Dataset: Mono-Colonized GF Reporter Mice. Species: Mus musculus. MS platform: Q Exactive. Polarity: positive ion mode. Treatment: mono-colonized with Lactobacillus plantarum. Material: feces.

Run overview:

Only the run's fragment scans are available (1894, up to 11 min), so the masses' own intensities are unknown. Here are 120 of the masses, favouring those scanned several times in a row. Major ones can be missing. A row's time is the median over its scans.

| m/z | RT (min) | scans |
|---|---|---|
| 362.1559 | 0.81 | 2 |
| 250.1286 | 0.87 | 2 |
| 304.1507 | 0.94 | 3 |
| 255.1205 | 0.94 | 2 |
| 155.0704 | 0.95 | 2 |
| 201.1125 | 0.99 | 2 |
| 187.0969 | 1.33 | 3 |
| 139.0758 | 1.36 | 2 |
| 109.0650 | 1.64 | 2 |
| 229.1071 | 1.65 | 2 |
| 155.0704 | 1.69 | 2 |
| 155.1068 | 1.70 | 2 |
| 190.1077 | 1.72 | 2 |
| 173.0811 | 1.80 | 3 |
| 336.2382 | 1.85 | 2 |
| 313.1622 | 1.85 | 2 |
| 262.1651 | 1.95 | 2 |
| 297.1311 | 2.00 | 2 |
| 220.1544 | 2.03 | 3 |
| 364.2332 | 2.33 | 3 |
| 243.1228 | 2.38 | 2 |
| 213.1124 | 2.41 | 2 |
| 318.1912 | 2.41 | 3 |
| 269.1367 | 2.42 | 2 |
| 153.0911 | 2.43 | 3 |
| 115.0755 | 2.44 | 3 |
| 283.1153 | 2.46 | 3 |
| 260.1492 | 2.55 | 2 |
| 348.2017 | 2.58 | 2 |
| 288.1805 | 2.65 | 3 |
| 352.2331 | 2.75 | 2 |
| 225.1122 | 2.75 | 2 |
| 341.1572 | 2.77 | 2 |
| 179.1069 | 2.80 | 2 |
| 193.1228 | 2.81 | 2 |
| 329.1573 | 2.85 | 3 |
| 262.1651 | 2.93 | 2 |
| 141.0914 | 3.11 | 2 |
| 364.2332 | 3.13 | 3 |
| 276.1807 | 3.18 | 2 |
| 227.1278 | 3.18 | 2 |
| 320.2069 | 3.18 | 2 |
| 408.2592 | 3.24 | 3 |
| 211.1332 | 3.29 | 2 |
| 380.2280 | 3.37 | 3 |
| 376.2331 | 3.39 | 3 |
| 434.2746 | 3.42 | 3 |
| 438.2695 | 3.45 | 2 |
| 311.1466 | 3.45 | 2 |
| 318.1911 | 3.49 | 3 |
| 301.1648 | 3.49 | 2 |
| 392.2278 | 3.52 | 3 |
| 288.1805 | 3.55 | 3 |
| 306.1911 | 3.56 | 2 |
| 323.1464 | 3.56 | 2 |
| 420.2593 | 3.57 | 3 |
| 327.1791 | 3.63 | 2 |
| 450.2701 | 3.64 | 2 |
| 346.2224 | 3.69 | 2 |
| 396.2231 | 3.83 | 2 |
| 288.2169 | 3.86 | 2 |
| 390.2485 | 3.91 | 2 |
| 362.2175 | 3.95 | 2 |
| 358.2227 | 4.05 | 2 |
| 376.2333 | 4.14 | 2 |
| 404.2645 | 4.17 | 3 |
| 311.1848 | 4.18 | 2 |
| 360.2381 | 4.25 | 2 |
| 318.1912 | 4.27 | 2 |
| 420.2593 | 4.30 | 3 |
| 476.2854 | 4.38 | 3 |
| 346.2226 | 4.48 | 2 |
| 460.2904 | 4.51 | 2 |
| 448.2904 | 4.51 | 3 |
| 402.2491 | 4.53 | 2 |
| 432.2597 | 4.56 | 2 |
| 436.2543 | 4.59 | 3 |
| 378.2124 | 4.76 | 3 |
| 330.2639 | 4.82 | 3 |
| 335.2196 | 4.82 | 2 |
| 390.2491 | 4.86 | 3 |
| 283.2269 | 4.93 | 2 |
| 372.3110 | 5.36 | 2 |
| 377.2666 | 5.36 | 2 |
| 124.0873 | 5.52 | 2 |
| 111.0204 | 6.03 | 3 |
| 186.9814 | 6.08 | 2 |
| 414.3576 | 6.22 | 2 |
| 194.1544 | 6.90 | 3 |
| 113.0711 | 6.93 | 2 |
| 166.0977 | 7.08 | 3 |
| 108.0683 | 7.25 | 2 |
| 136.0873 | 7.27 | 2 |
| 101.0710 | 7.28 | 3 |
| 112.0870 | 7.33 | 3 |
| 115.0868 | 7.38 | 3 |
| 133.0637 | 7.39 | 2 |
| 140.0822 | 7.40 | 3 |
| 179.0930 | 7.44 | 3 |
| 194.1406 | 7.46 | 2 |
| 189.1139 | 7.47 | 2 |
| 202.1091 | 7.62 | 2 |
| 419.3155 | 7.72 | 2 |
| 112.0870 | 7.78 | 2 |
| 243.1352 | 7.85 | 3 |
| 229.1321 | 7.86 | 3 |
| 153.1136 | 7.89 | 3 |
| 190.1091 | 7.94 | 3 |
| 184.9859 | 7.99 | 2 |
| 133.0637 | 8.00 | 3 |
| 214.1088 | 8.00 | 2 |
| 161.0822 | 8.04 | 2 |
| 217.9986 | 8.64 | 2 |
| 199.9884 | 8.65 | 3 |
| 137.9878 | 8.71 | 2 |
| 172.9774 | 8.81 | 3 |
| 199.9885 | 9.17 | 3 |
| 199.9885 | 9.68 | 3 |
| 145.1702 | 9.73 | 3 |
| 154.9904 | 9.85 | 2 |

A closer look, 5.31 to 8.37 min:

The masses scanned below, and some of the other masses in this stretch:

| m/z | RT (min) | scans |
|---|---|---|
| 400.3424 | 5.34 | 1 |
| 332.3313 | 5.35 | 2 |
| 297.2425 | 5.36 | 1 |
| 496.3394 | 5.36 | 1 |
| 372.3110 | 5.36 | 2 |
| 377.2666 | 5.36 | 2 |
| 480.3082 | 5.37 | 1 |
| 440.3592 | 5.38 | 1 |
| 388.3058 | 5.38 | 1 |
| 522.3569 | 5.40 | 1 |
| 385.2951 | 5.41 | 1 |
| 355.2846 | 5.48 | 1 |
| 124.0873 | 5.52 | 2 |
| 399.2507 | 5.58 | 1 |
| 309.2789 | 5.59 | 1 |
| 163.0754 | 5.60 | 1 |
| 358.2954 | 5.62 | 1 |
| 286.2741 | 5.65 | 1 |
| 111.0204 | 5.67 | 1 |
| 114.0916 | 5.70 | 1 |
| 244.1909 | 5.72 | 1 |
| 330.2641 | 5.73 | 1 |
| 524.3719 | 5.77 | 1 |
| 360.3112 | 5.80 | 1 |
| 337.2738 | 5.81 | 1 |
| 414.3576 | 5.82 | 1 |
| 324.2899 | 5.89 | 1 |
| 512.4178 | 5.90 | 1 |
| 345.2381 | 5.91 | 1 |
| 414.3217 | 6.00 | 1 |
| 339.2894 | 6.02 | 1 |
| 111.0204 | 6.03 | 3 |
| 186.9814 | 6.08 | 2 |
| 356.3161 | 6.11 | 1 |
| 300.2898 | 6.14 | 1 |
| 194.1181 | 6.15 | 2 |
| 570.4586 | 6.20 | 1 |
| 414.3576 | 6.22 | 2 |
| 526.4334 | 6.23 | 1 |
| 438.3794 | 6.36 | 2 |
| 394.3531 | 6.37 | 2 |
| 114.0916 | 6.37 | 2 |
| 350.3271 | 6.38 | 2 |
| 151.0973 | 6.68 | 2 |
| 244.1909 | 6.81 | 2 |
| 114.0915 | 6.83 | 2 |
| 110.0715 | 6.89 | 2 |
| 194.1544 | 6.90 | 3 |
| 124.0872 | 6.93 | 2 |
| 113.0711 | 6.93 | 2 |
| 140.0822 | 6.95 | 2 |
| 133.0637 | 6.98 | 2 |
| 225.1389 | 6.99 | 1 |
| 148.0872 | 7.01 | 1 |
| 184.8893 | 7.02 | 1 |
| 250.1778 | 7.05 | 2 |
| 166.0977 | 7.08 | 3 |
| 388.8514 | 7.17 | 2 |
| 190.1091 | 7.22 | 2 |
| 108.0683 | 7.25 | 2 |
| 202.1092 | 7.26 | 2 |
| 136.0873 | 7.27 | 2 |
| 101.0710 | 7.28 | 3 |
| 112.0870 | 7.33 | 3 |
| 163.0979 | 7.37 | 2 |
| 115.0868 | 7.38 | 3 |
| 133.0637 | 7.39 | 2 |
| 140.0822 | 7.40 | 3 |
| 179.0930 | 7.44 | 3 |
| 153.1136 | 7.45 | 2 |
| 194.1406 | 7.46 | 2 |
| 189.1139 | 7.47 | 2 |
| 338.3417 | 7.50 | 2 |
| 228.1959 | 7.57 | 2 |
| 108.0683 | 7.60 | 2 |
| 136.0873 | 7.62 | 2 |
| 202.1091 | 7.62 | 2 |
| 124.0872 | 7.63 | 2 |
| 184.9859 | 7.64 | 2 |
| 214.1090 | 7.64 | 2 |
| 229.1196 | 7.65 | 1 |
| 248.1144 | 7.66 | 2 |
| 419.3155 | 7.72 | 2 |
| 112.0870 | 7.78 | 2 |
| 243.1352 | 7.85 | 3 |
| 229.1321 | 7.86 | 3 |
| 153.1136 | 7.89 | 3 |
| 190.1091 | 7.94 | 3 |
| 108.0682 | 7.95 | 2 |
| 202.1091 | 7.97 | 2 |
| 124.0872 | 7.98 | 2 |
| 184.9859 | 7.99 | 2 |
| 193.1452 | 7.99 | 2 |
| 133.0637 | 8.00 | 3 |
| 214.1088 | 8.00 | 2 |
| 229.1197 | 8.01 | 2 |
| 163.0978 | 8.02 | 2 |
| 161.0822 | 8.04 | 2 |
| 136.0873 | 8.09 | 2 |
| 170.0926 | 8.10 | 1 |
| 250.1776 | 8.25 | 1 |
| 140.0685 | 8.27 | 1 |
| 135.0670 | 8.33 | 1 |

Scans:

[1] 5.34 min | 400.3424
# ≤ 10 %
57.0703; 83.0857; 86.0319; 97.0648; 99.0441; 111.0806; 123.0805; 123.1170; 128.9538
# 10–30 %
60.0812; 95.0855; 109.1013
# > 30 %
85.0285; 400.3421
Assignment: Lipid: CAR 16:0 (C23H45NO4, [M+H]+).
Peaks:
57.0703 = C4H9+
60.0812 = C3H10N+
83.0857 = C6H11+
85.0285 = C4H5O2+
95.0855 = C7H11+
97.0648 = C6H9O+
99.0441 = C5H7O2+
109.1013 = C8H13+
111.0806 = C7H11O+
123.1170 = C9H15+
400.3421 = precursor

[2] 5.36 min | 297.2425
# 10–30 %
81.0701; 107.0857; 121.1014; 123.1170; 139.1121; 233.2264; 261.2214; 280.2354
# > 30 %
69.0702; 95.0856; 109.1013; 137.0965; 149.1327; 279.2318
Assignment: The ion is C18H33O3+.
Peaks:
69.0702 = C5H9+
81.0701 = C6H9+
95.0856 = C7H11+
107.0857 = C8H11+ (C10H22O3 lost)
109.1013 = C8H13+ (C10H20O3 lost)
123.1170 = C9H15+ (C9H18O3 lost)
137.0965 = C9H13O+ (C9H20O2 lost)
139.1121 = C9H15O+ (C9H18O2 lost)
149.1327 = C11H17+ (C7H16O3 lost)
233.2264 = C17H29+ (CH2O2 + H2O lost)
261.2214 = C18H29O+ (2 H2O lost)
279.2318 = C18H31O2+ (H2O lost)

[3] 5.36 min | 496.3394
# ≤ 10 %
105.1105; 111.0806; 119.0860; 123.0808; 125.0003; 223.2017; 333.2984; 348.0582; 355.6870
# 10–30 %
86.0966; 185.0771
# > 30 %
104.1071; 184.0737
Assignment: lysophosphatidylcholine; LPC 16:0; C24H50NO7P; [M+H]+.
Peaks:
86.0966 = C5H12N+
104.1071 = C5H14NO+
111.0806 = C7H11O+
119.0860 = C9H11+
125.0003 = C2H6O4P+
184.0737 = C5H15NO4P+

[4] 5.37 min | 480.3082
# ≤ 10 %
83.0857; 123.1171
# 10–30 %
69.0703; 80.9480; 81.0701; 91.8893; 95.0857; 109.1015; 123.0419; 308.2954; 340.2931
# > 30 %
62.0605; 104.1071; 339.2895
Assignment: The ion is C23H47NO7P+. Likely class: Glycerophospholipids.
Peaks:
62.0605 = C2H8NO+
69.0703 = C5H9+
81.0701 = C6H9+
83.0857 = C6H11+
95.0857 = C7H11+
104.1071 = C5H14NO+
109.1015 = C8H13+
123.1171 = C9H15+
308.2954 = C20H38NO+ (C3H9O6P lost)
339.2895 = C21H39O3+ (C2H8NO4P lost)

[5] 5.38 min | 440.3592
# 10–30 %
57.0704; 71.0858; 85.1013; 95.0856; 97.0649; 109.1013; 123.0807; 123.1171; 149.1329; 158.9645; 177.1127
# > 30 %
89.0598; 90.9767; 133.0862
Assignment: Tentatively CCCCCCCCCCOCCOCCOCCOCCOCCOCCO or a related isomer (C22H46O7, [M+NH4]+). Likely class: Organooxygen compounds.
Peaks:
57.0704 = C4H9+
71.0858 = C5H11+
85.1013 = C6H13+
89.0598 = C4H9O2+
95.0856 = C7H11+
97.0649 = C6H9O+
109.1013 = C8H13+
123.1171 = C9H15+
133.0862 = C6H13O3+
149.1329 = C11H17+
177.1127 = C8H17O4+

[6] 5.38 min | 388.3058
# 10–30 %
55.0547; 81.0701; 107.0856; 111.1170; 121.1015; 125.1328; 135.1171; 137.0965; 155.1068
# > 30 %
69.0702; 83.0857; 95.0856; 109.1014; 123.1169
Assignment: C21H42NO5+; most likely C21H38O5 as [M+NH4]+. No structure assigned.
Peaks:
55.0547 = C4H7+
69.0702 = C5H9+
81.0701 = C6H9+
83.0857 = C6H11+
95.0856 = C7H11+
107.0856 = C8H11+
109.1014 = C8H13+
111.1170 = C8H15+
123.1169 = C9H15+
125.1328 = C9H17+
135.1171 = C10H15+
137.0965 = C9H13O+
155.1068 = C9H15O2+

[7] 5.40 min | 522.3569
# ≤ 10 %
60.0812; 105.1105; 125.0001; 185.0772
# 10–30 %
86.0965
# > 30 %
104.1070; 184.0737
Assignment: [M+H]+ of LPC 18:1, C26H52NO7P (rule-based lipid annotation).
Peaks:
60.0812 = C3H10N+
86.0965 = C5H12N+
104.1070 = C5H14NO+
125.0001 = C2H6O4P+
184.0737 = C5H15NO4P+

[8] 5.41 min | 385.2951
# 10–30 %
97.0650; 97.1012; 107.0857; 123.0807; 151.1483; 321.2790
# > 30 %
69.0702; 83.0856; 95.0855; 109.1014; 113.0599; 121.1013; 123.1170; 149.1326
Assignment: C22H41O5+; most likely C22H40O5 as [M+H]+. No structure assigned.
Peaks:
69.0702 = C5H9+
83.0856 = C6H11+
95.0855 = C7H11+
97.0650 = C6H9O+
97.1012 = C7H13+
107.0857 = C8H11+
109.1014 = C8H13+
113.0599 = C6H9O2+
123.1170 = C9H15+
149.1326 = C11H17+
151.1483 = C11H19+
321.2790 = C21H37O2+ (CH2O2 + H2O lost)

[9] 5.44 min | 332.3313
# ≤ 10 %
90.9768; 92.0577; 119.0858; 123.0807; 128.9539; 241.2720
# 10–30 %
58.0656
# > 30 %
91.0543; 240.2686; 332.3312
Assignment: Benzyl-dimethyl-tetradecylammonium, CCCCCCCCCCCCCC[N+](C)(C)Cc1ccccc1 or a close isomer (C23H42N, [M]+). Likely class: Benzene and substituted derivatives.
Peaks:
58.0656 = C3H8N+
91.0543 = C7H7+
119.0858 = C9H11+
240.2686 = C16H34N+ (C7H8 lost)
332.3312 = precursor

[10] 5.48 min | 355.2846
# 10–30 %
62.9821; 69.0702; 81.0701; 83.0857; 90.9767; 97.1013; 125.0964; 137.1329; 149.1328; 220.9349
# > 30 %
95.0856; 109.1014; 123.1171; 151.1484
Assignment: C21H39O4+; most likely C21H38O4 as [M+H]+. No structure assigned.
Peaks:
69.0702 = C5H9+
81.0701 = C6H9+
83.0857 = C6H11+
95.0856 = C7H11+
97.1013 = C7H13+
109.1014 = C8H13+
123.1171 = C9H15+
125.0964 = C8H13O+
137.1329 = C10H17+
149.1328 = C11H17+
151.1484 = C11H19+

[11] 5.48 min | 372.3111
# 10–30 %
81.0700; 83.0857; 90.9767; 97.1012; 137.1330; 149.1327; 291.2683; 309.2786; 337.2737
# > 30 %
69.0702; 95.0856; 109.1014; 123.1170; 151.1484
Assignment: C21H42NO4+; most likely C21H38O4 as [M+NH4]+. No structure assigned.
Peaks:
69.0702 = C5H9+
81.0700 = C6H9+
83.0857 = C6H11+
95.0856 = C7H11+
97.1012 = C7H13+
109.1014 = C8H13+
123.1170 = C9H15+
137.1330 = C10H17+
149.1327 = C11H17+
151.1484 = C11H19+
291.2683 = C20H35O+
309.2786 = C20H37O2+ (CH5NO2 lost)
337.2737 = C21H37O3+ (H2O + NH3 lost)

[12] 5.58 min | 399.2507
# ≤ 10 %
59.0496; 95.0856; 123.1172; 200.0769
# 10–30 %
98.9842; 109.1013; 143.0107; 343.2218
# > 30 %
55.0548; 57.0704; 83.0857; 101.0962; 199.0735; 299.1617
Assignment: Best structure, with high confidence: Tri(butoxyethyl)phosphate, CCCCOCCOP(=O)(OCCOCCCC)OCCOCCCC (C18H39O7P, [M+H]+). Likely class: Organic phosphoric acids and derivatives.
Structure candidates for C18H39O7P [M+H]+, most likely first:
0.93 Tri(butoxyethyl)phosphate, CCCCOCCOP(=O)(OCCOCCCC)OCCOCCCC
0.07 none of these
Peaks:
55.0548 = C4H7+
57.0704 = C4H9+ from *CCCC
59.0496 = C3H7O+
83.0857 = C6H11+
95.0856 = C7H11+
98.9842 = H4O4P+
101.0962 = C6H13O+ from *CCOCCCC
109.1013 = C8H13+
123.1172 = C9H15+
143.0107 = C2H8O5P+
199.0735 = C6H16O5P+
299.1617 = C12H28O6P+ from *OP(=O)(OCCOCCCC)OCCOCCCC

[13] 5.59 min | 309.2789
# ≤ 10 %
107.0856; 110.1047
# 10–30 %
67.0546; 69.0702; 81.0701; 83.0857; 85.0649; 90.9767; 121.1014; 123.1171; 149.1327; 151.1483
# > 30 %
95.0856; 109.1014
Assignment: The ion is C20H37O2+.
Peaks:
67.0546 = C5H7+
69.0702 = C5H9+
81.0701 = C6H9+
83.0857 = C6H11+
85.0649 = C5H9O+
95.0856 = C7H11+
107.0856 = C8H11+
109.1014 = C8H13+
123.1171 = C9H15+ (C11H22O2 lost)
149.1327 = C11H17+ (C9H20O2 lost)
151.1483 = C11H19+ (C9H18O2 lost)

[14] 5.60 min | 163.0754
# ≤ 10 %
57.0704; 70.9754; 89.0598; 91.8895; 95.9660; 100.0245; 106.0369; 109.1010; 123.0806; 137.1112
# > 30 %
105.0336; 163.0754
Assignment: The ion is C10H11O2+.
Structure candidates for C10H10O2 [M+H]+, most likely first:
0.23 Benzoylacetone, CC(=O)CC(=O)c1ccccc1
0.10 Allyl benzoate, C=CCOC(=O)c1ccccc1
0.67 none of these
Peaks:
105.0336 = C7H5O+ (C3H6O lost)
163.0754 = precursor

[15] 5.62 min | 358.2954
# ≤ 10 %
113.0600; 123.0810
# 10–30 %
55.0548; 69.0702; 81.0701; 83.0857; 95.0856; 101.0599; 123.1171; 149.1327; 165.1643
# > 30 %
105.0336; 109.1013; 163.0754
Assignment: The ion is C20H40NO4+.
Peaks:
55.0548 = C4H7+
69.0702 = C5H9+
81.0701 = C6H9+
83.0857 = C6H11+
95.0856 = C7H11+
101.0599 = C5H9O2+
105.0336 = C7H5O+
109.1013 = C8H13+
113.0600 = C6H9O2+
123.1171 = C9H15+
149.1327 = C11H17+
163.0754 = C10H11O2+
165.1643 = C12H21+ (C8H19NO4 lost)

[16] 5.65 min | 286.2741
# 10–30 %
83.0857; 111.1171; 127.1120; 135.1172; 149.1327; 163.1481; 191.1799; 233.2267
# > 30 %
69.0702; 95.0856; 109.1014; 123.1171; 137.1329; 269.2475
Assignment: C17H36NO2+; most likely C17H32O2 as [M+NH4]+. No structure assigned.
Peaks:
69.0702 = C5H9+
83.0857 = C6H11+
95.0856 = C7H11+
109.1014 = C8H13+
111.1171 = C8H15+ (C9H21NO2 lost)
123.1171 = C9H15+
127.1120 = C8H15O+ (C9H21NO lost)
135.1172 = C10H15+
137.1329 = C10H17+
149.1327 = C11H17+
191.1799 = C14H23+
233.2267 = C17H29+ (2 H2O + NH3 lost)
269.2475 = C17H33O2+ (NH3 lost)

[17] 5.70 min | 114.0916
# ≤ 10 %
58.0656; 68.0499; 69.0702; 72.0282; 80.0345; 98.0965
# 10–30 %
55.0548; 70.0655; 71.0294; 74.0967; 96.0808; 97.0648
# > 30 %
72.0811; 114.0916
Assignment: The ion is C6H12NO+.
Peaks:
55.0548 = C4H7+ (C2H5NO lost)
58.0656 = C3H8N+ (C3H4O lost)
68.0499 = C4H6N+ (C2H6O lost)
69.0702 = C5H9+ (CH3NO lost)
70.0655 = C4H8N+ (C2H4O lost)
72.0811 = C4H10N+ (C2H2O lost)
96.0808 = C6H10N+ (H2O lost)
97.0648 = C6H9O+ (NH3 lost)
114.0916 = precursor

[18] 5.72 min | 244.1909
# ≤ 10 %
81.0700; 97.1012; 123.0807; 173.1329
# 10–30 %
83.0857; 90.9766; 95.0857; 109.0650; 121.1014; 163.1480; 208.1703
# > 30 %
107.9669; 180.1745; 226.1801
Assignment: C13H26NO3+; most likely C13H25NO3 as [M+H]+. No structure assigned. Likely class: Fatty Acyls.
Structure candidates for C13H25NO3 [M+H]+, most likely first:
0.13 13-amino-13-oxotridecanoic acid, NC(=O)CCCCCCCCCCCC(=O)O (in silico)
0.05 N-Undecanoylglycine, CCCCCCCCCCC(=O)NCC(=O)O
0.82 none of these
Peaks:
81.0700 = C6H9+ (C7H17NO3 lost)
83.0857 = C6H11+ (C7H15NO3 lost)
95.0857 = C7H11+ (C6H15NO3 lost)
97.1012 = C7H13+ (C6H13NO3 lost)
109.0650 = C7H9O+
163.1480 = C12H19+
173.1329 = C13H17+
180.1745 = C12H22N+ (CH2O2 + H2O lost)
208.1703 = C13H22NO+ (2 H2O lost)
226.1801 = C13H24NO2+ (H2O lost)

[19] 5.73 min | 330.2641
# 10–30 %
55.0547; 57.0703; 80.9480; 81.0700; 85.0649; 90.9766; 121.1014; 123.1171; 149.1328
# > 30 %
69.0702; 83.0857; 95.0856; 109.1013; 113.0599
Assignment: C18H36NO4+; most likely C18H32O4 as [M+NH4]+. No structure assigned.
Peaks:
55.0547 = C4H7+
57.0703 = C4H9+
69.0702 = C5H9+
81.0700 = C6H9+
83.0857 = C6H11+
85.0649 = C5H9O+
95.0856 = C7H11+
109.1013 = C8H13+
113.0599 = C6H9O2+
123.1171 = C9H15+
149.1328 = C11H17+

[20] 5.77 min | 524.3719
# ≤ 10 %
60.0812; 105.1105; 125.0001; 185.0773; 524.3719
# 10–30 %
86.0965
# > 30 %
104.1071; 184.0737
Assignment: lysophosphatidylcholine; LPC 18:0; C26H54NO7P; [M+H]+.
Peaks:
60.0812 = C3H10N+
86.0965 = C5H12N+
104.1071 = C5H14NO+
125.0001 = C2H6O4P+
184.0737 = C5H15NO4P+
524.3719 = precursor

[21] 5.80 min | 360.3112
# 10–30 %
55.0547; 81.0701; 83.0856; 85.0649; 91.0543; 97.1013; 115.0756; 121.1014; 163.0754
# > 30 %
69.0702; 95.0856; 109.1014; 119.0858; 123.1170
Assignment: C20H42NO4+; most likely C20H38O4 as [M+NH4]+. No structure assigned.
Peaks:
55.0547 = C4H7+
69.0702 = C5H9+
81.0701 = C6H9+
83.0856 = C6H11+
85.0649 = C5H9O+
91.0543 = C7H7+
95.0856 = C7H11+
97.1013 = C7H13+
109.1014 = C8H13+
115.0756 = C6H11O2+
119.0858 = C9H11+
123.1170 = C9H15+

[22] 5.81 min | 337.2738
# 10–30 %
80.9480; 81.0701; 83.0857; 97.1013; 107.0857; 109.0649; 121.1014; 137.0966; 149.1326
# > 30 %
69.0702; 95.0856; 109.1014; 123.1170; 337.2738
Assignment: The ion is C21H37O3+.
Peaks:
69.0702 = C5H9+
81.0701 = C6H9+
83.0857 = C6H11+
95.0856 = C7H11+
97.1013 = C7H13+
107.0857 = C8H11+
109.0649 = C7H9O+
109.1014 = C8H13+
123.1170 = C9H15+
137.0966 = C9H13O+
149.1326 = C11H17+ (C10H20O3 lost)
337.2738 = precursor

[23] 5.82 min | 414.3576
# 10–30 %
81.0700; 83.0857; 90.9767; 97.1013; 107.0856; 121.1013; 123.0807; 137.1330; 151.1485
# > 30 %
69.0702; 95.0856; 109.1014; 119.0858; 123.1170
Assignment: The ion is C24H48NO4+.
Peaks:
69.0702 = C5H9+
81.0700 = C6H9+
83.0857 = C6H11+
95.0856 = C7H11+
97.1013 = C7H13+
107.0856 = C8H11+
109.1014 = C8H13+
119.0858 = C9H11+
123.1170 = C9H15+
137.1330 = C10H17+
151.1485 = C11H19+

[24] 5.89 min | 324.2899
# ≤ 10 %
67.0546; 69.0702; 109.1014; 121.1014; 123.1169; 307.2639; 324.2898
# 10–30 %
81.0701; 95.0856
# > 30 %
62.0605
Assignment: Lipid NAE 18:2 (C20H37NO2, [M+H]+); chains and positions are not fixed.
Peaks:
62.0605 = C2H8NO+
67.0546 = C5H7+
69.0702 = C5H9+
81.0701 = C6H9+
95.0856 = C7H11+
109.1014 = C8H13+
123.1169 = C9H15+
307.2639 = C20H35O2+ (NH3 lost)
324.2898 = precursor

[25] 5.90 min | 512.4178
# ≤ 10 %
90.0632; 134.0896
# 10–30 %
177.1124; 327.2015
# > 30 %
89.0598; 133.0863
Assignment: C26H58NO8+; most likely C26H54O8 as [M+NH4]+. No structure assigned. Likely class: Organooxygen compounds.
Peaks:
89.0598 = C4H9O2+
133.0863 = C6H13O3+
177.1124 = C8H17O4+
327.2015 = C14H31O8+ (C12H27N lost)

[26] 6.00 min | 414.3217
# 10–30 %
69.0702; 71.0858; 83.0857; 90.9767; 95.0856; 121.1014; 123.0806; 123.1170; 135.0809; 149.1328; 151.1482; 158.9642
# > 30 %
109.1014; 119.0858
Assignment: C23H44NO5+; most likely C23H40O5 as [M+NH4]+. No structure assigned.
Peaks:
69.0702 = C5H9+
71.0858 = C5H11+
83.0857 = C6H11+
95.0856 = C7H11+
109.1014 = C8H13+
119.0858 = C9H11+
123.1170 = C9H15+
135.0809 = C9H11O+
149.1328 = C11H17+
151.1482 = C11H19+

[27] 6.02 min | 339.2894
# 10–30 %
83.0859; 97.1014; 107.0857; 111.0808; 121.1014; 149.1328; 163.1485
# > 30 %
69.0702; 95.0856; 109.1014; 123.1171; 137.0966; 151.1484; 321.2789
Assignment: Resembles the [M+H]+ spectrum of FA 18:1 (m/z 283.2632); the precursor differs by +C3H4O. 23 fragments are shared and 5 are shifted. Formula C21H38O3, [M+H]+. The link is tentative.
Peaks:
69.0702 = C5H9+
83.0859 = C6H11+
95.0856 = C7H11+
97.1014 = C7H13+
107.0857 = C8H11+
109.1014 = C8H13+
111.0808 = C7H11O+
123.1171 = C9H15+
137.0966 = C9H13O+
149.1328 = C11H17+ (C10H22O3 lost)
151.1484 = C11H19+ (C10H20O3 lost)
163.1485 = C12H19+ (C9H20O3 lost)
321.2789 = C21H37O2+ (H2O lost)

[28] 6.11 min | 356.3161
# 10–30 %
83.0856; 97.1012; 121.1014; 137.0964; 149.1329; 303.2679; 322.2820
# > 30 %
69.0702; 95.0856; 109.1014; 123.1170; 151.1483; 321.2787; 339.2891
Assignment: C21H42NO3+; most likely C21H38O3 as [M+NH4]+. No structure assigned.
Peaks:
69.0702 = C5H9+
83.0856 = C6H11+
95.0856 = C7H11+
97.1012 = C7H13+
109.1014 = C8H13+
123.1170 = C9H15+
137.0964 = C9H13O+
149.1329 = C11H17+
151.1483 = C11H19+
303.2679 = C21H35O+ (2 H2O + NH3 lost)
321.2787 = C21H37O2+ (H2O + NH3 lost)
339.2891 = C21H39O3+ (NH3 lost)

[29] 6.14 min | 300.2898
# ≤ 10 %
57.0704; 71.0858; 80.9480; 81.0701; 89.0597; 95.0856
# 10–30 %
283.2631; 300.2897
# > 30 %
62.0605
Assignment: Fragments are those of a N-acylethanolamine. Mass fits NAE 16:0, C18H37NO2, as [M+H]+.
Peaks:
57.0704 = C4H9+
62.0605 = C2H8NO+
71.0858 = C5H11+
81.0701 = C6H9+
95.0856 = C7H11+
283.2631 = C18H35O2+ (NH3 lost)
300.2897 = precursor

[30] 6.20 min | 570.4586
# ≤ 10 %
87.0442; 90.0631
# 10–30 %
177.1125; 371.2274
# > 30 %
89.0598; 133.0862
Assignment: C29H64NO9+; most likely C29H60O9 as [M+NH4]+. No structure assigned. Likely class: Organooxygen compounds.
Structure candidates for C29H60O9 [M+NH4]+, most likely first:
0.26 CCCCCCCCCCCC(C)OCCOCCOCCOCCOCCOCCOCCOCCO
0.14 CCCCCCCCCCCCCOCCOCCOCCOCCOCCOCCOCCOCCO
0.04 CCCCCCCCCCC(CC)OCCOCCOCCOCCOCCOCCOCCOCCO (in silico)
0.03 CCCCCCC(CCCCCC)OCCOCCOCCOCCOCCOCCOCCOCCO (in silico)
0.53 none of these
Peaks:
87.0442 = C4H7O2+
89.0598 = C4H9O2+
133.0862 = C6H13O3+
177.1125 = C8H17O4+
371.2274 = C16H35O9+ (C13H29N lost)

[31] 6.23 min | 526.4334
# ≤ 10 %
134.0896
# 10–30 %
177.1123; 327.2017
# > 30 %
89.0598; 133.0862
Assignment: C27H60NO8+; most likely C27H56O8 as [M+NH4]+. No structure assigned. Likely class: Organooxygen compounds.
Structure candidates for C27H56O8 [M+NH4]+, most likely first:
0.19 CCCCCCCCCCCCCOCCOCCOCCOCCOCCOCCOCCO
0.10 CCCCCCCCCCCC(C)OCCOCCOCCOCCOCCOCCOCCO (in silico)
0.71 none of these
Peaks:
327.2017 = C14H31O8+ (C13H29N lost)

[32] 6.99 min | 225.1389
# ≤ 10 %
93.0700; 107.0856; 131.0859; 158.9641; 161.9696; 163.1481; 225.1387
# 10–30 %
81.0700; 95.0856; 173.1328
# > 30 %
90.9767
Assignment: Best ion formula, uncertain: C15H17N2+. The call may need more than this one scan. Some main peaks are unassigned, so the spectrum may be mixed.

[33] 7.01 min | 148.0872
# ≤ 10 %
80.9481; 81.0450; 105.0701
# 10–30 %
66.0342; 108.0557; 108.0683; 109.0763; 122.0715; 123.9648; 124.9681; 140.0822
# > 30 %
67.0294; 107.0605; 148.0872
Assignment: Best ion formula, uncertain: C8H10N3+.
Peaks:
66.0342 = C4H4N+ (C4H6N2 lost)
67.0294 = C3H3N2+ (C5H7N lost)
81.0450 = C4H5N2+ (C4H5N lost)
107.0605 = C6H7N2+ (C2H3N lost)
108.0557 = C5H6N3+ (C3H4 lost)
108.0683 = C6H8N2+•
109.0763 = C6H9N2+ (C2HN lost)
122.0715 = C6H8N3+ (C2H2 lost)
148.0872 = precursor

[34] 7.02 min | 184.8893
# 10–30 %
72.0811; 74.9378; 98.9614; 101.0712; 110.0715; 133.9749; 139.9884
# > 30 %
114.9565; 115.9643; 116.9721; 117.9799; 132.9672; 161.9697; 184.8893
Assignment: Reads as inorganic or metal-containing ion.

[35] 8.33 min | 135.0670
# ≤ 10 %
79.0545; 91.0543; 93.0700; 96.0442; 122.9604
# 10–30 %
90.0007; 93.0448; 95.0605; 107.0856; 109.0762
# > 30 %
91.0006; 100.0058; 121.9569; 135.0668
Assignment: Low-mass fragments fit 93.0700 C7H9+, 93.0448 C5H5N2+, 91.0543 C7H7+, 79.0545 C6H7+.

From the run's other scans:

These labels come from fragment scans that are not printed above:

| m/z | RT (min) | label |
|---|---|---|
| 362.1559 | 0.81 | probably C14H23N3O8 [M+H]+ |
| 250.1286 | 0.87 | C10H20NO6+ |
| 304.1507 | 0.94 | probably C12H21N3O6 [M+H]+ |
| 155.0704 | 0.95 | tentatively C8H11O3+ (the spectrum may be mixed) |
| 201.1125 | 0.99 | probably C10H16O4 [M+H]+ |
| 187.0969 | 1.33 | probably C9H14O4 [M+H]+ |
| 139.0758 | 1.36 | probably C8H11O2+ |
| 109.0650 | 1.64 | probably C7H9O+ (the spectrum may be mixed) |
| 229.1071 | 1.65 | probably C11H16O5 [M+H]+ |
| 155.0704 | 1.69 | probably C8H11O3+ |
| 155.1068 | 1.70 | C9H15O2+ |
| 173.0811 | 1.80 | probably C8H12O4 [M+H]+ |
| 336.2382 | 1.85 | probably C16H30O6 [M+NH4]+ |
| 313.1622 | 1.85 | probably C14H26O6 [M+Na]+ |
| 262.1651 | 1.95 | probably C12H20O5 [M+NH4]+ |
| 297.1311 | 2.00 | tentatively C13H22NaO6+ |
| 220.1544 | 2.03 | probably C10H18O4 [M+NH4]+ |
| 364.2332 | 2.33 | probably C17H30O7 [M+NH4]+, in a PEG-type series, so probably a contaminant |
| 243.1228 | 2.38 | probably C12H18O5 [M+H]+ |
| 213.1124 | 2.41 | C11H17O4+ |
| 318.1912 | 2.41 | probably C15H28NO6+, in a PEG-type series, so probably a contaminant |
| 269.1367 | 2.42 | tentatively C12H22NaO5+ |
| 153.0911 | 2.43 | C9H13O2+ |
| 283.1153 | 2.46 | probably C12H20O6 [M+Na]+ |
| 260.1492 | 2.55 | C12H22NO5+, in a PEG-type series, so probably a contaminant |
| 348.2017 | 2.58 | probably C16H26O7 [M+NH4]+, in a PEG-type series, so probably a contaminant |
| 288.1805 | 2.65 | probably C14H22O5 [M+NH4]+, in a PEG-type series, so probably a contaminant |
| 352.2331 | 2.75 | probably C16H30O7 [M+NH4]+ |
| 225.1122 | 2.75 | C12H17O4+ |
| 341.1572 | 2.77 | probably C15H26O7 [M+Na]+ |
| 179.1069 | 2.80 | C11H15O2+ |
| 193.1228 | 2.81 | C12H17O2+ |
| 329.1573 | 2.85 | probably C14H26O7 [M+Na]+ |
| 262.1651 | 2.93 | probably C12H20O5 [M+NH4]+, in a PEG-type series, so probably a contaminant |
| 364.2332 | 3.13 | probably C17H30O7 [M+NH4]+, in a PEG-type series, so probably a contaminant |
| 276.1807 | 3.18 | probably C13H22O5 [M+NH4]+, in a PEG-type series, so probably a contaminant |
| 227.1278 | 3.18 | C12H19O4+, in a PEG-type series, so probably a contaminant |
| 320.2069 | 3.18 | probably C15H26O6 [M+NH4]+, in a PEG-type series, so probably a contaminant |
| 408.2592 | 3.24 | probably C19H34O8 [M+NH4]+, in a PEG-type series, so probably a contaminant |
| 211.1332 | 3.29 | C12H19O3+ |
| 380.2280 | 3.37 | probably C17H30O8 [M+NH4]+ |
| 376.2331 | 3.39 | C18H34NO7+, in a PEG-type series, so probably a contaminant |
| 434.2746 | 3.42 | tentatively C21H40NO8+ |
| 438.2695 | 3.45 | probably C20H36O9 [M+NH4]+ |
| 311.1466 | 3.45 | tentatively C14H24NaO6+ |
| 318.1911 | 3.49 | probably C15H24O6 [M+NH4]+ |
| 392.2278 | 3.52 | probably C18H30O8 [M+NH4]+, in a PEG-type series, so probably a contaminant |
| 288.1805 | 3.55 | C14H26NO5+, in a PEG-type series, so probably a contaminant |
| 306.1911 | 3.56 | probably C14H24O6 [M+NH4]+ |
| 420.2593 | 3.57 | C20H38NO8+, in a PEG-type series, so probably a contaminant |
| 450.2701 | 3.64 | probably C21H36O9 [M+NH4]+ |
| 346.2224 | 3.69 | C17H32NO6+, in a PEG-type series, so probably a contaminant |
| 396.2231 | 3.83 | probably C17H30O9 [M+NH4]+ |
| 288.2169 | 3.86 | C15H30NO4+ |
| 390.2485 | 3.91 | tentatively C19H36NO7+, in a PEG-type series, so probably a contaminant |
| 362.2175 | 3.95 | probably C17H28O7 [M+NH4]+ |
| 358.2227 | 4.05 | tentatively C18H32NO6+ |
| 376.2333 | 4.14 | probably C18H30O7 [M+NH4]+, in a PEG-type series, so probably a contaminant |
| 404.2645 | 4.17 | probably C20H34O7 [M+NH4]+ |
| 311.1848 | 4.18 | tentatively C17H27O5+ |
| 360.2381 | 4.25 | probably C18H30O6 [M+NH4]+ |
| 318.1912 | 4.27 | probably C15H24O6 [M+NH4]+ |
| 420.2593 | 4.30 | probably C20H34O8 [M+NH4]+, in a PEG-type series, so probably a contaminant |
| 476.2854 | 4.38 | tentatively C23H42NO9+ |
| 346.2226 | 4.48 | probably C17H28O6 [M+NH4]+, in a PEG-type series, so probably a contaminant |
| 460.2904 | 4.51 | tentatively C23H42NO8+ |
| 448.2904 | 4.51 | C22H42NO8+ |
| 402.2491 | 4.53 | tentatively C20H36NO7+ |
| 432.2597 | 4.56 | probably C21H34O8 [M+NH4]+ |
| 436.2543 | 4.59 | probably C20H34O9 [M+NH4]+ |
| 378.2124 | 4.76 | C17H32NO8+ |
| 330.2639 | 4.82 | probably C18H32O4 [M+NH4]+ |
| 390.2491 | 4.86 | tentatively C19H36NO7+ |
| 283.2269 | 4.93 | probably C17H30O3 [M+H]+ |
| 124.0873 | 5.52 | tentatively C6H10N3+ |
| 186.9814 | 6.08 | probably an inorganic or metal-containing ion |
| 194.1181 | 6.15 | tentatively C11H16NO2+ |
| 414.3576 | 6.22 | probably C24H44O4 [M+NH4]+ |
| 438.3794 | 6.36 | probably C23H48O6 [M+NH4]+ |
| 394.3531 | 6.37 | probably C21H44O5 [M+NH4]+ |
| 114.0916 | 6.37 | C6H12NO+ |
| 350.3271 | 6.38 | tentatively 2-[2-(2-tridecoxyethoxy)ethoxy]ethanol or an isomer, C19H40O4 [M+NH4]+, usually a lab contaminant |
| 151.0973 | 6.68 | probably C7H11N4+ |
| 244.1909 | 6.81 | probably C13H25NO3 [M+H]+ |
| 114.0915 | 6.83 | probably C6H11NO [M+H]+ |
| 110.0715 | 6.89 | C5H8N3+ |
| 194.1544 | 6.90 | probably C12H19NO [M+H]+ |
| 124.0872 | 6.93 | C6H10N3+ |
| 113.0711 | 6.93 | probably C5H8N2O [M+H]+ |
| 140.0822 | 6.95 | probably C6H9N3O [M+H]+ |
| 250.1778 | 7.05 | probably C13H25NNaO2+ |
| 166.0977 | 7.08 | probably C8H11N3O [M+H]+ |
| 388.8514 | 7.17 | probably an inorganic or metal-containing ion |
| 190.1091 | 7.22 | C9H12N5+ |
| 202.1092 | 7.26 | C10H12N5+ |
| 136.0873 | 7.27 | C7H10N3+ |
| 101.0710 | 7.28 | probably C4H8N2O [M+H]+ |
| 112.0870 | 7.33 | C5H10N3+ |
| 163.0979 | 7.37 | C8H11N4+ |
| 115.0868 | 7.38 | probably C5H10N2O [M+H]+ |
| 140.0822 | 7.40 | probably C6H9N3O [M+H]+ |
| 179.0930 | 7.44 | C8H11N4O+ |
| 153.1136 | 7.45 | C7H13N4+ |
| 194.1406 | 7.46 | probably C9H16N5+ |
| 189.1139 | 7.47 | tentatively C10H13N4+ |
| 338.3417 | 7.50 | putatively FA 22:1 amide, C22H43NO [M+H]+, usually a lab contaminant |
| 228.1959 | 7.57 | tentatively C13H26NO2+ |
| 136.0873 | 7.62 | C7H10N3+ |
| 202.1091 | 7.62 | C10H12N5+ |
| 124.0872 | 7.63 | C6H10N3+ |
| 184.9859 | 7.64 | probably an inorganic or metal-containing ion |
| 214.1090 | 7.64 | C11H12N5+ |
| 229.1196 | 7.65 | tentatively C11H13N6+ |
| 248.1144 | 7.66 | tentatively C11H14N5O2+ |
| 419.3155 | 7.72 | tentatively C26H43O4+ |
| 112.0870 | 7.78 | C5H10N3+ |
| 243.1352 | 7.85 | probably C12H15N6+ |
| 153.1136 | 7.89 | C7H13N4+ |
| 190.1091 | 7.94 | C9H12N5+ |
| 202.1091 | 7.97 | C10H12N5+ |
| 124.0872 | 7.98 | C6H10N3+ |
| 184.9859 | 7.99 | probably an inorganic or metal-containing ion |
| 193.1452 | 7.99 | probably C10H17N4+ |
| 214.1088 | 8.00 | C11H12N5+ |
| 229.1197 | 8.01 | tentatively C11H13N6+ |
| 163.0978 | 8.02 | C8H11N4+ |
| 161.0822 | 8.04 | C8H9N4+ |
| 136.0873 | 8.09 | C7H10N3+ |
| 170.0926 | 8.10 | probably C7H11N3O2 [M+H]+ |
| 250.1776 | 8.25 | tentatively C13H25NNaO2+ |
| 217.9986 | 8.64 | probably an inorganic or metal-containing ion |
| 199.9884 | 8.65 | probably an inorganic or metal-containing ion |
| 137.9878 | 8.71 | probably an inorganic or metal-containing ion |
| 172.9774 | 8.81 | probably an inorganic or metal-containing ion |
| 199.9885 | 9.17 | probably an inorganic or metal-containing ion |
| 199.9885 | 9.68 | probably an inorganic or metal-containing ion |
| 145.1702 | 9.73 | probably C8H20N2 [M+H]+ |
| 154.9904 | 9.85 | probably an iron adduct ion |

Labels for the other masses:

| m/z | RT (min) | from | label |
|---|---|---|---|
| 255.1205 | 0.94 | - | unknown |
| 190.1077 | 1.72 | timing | probably [M+NH4]+ of the molecule that gives 173.0811 (C8H12O4) |
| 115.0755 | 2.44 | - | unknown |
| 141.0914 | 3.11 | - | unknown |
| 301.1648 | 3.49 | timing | probably [M+H]+ of the molecule that gives 318.1911 (C15H24O6) |
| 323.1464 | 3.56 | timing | probably [M+Na]+ of the molecule that gives 318.1911 (C15H24O6) |
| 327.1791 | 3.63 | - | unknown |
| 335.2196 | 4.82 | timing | probably [M+Na]+ of the molecule that gives 330.2639 (C18H32O4) |
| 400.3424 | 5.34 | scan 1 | CAR 16:0, C23H45NO4 [M+H]+ |
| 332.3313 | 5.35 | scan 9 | Benzyl-dimethyl-tetradecylammonium or an isomer, C23H42N [M]+, usually a lab contaminant |
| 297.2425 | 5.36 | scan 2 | C18H33O3+ |
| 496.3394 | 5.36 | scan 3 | LPC 16:0, C24H50NO7P [M+H]+ |
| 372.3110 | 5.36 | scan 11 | probably C21H38O4 [M+NH4]+ |
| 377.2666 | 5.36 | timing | probably [M+Na]+ of the molecule that gives 372.3110 (C21H38O4) |
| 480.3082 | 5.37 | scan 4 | C23H47NO7P+ |
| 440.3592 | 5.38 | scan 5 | tentatively CCCCCCCCCCOCCOCCOCCOCCOCCOCCO or an isomer, C22H46O7 [M+NH4]+, usually a lab contaminant |
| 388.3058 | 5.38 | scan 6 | probably C21H38O5 [M+NH4]+ |
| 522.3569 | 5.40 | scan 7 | LPC 18:1, C26H52NO7P [M+H]+ |
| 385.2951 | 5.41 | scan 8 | probably C22H40O5 [M+H]+ |
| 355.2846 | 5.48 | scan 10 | probably C21H38O4 [M+H]+ |
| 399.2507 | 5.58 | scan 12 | Tri(butoxyethyl)phosphate, C18H39O7P [M+H]+, usually a lab contaminant |
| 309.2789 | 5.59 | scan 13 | C20H37O2+ |
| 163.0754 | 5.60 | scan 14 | C10H11O2+ |
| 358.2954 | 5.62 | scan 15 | C20H40NO4+ |
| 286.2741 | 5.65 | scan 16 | probably C17H32O2 [M+NH4]+ |
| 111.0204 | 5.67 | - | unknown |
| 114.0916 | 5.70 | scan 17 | C6H12NO+ |
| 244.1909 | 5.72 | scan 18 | probably C13H25NO3 [M+H]+ |
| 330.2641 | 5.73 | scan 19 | probably C18H32O4 [M+NH4]+ |
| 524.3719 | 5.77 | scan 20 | LPC 18:0, C26H54NO7P [M+H]+ |
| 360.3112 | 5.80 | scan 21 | probably C20H38O4 [M+NH4]+ |
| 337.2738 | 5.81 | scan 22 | C21H37O3+ |
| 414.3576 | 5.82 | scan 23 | C24H48NO4+ |
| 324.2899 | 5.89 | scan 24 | NAE 18:2, C20H37NO2 [M+H]+ |
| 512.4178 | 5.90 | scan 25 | probably C26H54O8 [M+NH4]+, in a PEG-type series, so probably a contaminant |
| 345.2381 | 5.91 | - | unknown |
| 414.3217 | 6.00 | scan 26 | probably C23H40O5 [M+NH4]+ |
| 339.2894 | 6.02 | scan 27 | probably C21H38O3 [M+H]+ |
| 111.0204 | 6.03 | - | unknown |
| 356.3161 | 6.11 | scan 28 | probably C21H38O3 [M+NH4]+ |
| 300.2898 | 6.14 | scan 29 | NAE 16:0, C18H37NO2 [M+H]+ |
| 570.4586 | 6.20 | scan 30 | probably C29H60O9 [M+NH4]+ |
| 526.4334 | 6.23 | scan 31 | probably C27H56O8 [M+NH4]+ |
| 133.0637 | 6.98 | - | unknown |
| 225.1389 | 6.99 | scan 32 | tentatively C15H17N2+ (the spectrum may be mixed) |
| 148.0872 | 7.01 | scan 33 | tentatively C8H10N3+ |
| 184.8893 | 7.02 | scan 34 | probably an inorganic or metal-containing ion |
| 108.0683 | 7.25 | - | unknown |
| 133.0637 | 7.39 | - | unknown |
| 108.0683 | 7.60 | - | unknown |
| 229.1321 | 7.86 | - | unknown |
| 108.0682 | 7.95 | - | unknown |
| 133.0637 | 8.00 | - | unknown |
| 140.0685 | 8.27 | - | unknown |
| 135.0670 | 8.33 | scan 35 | unknown |

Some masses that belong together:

- At 1.80 min, 2 masses probably come from one molecule, C8H12O4: 173.0811 [M+H]+ and 190.1077 [M+NH4]+.
- At 3.49 min, 3 masses probably come from one molecule, C15H24O6: 318.1911 [M+NH4]+, 301.1648 [M+H]+ and 323.1464 [M+Na]+.
- At 4.82 min, 2 masses probably come from one molecule, C18H32O4: 330.2639 [M+NH4]+ and 335.2196 [M+Na]+.
- At 5.36 min, 2 masses probably come from one molecule, C21H38O4: 372.3110 [M+NH4]+ and 377.2666 [M+Na]+.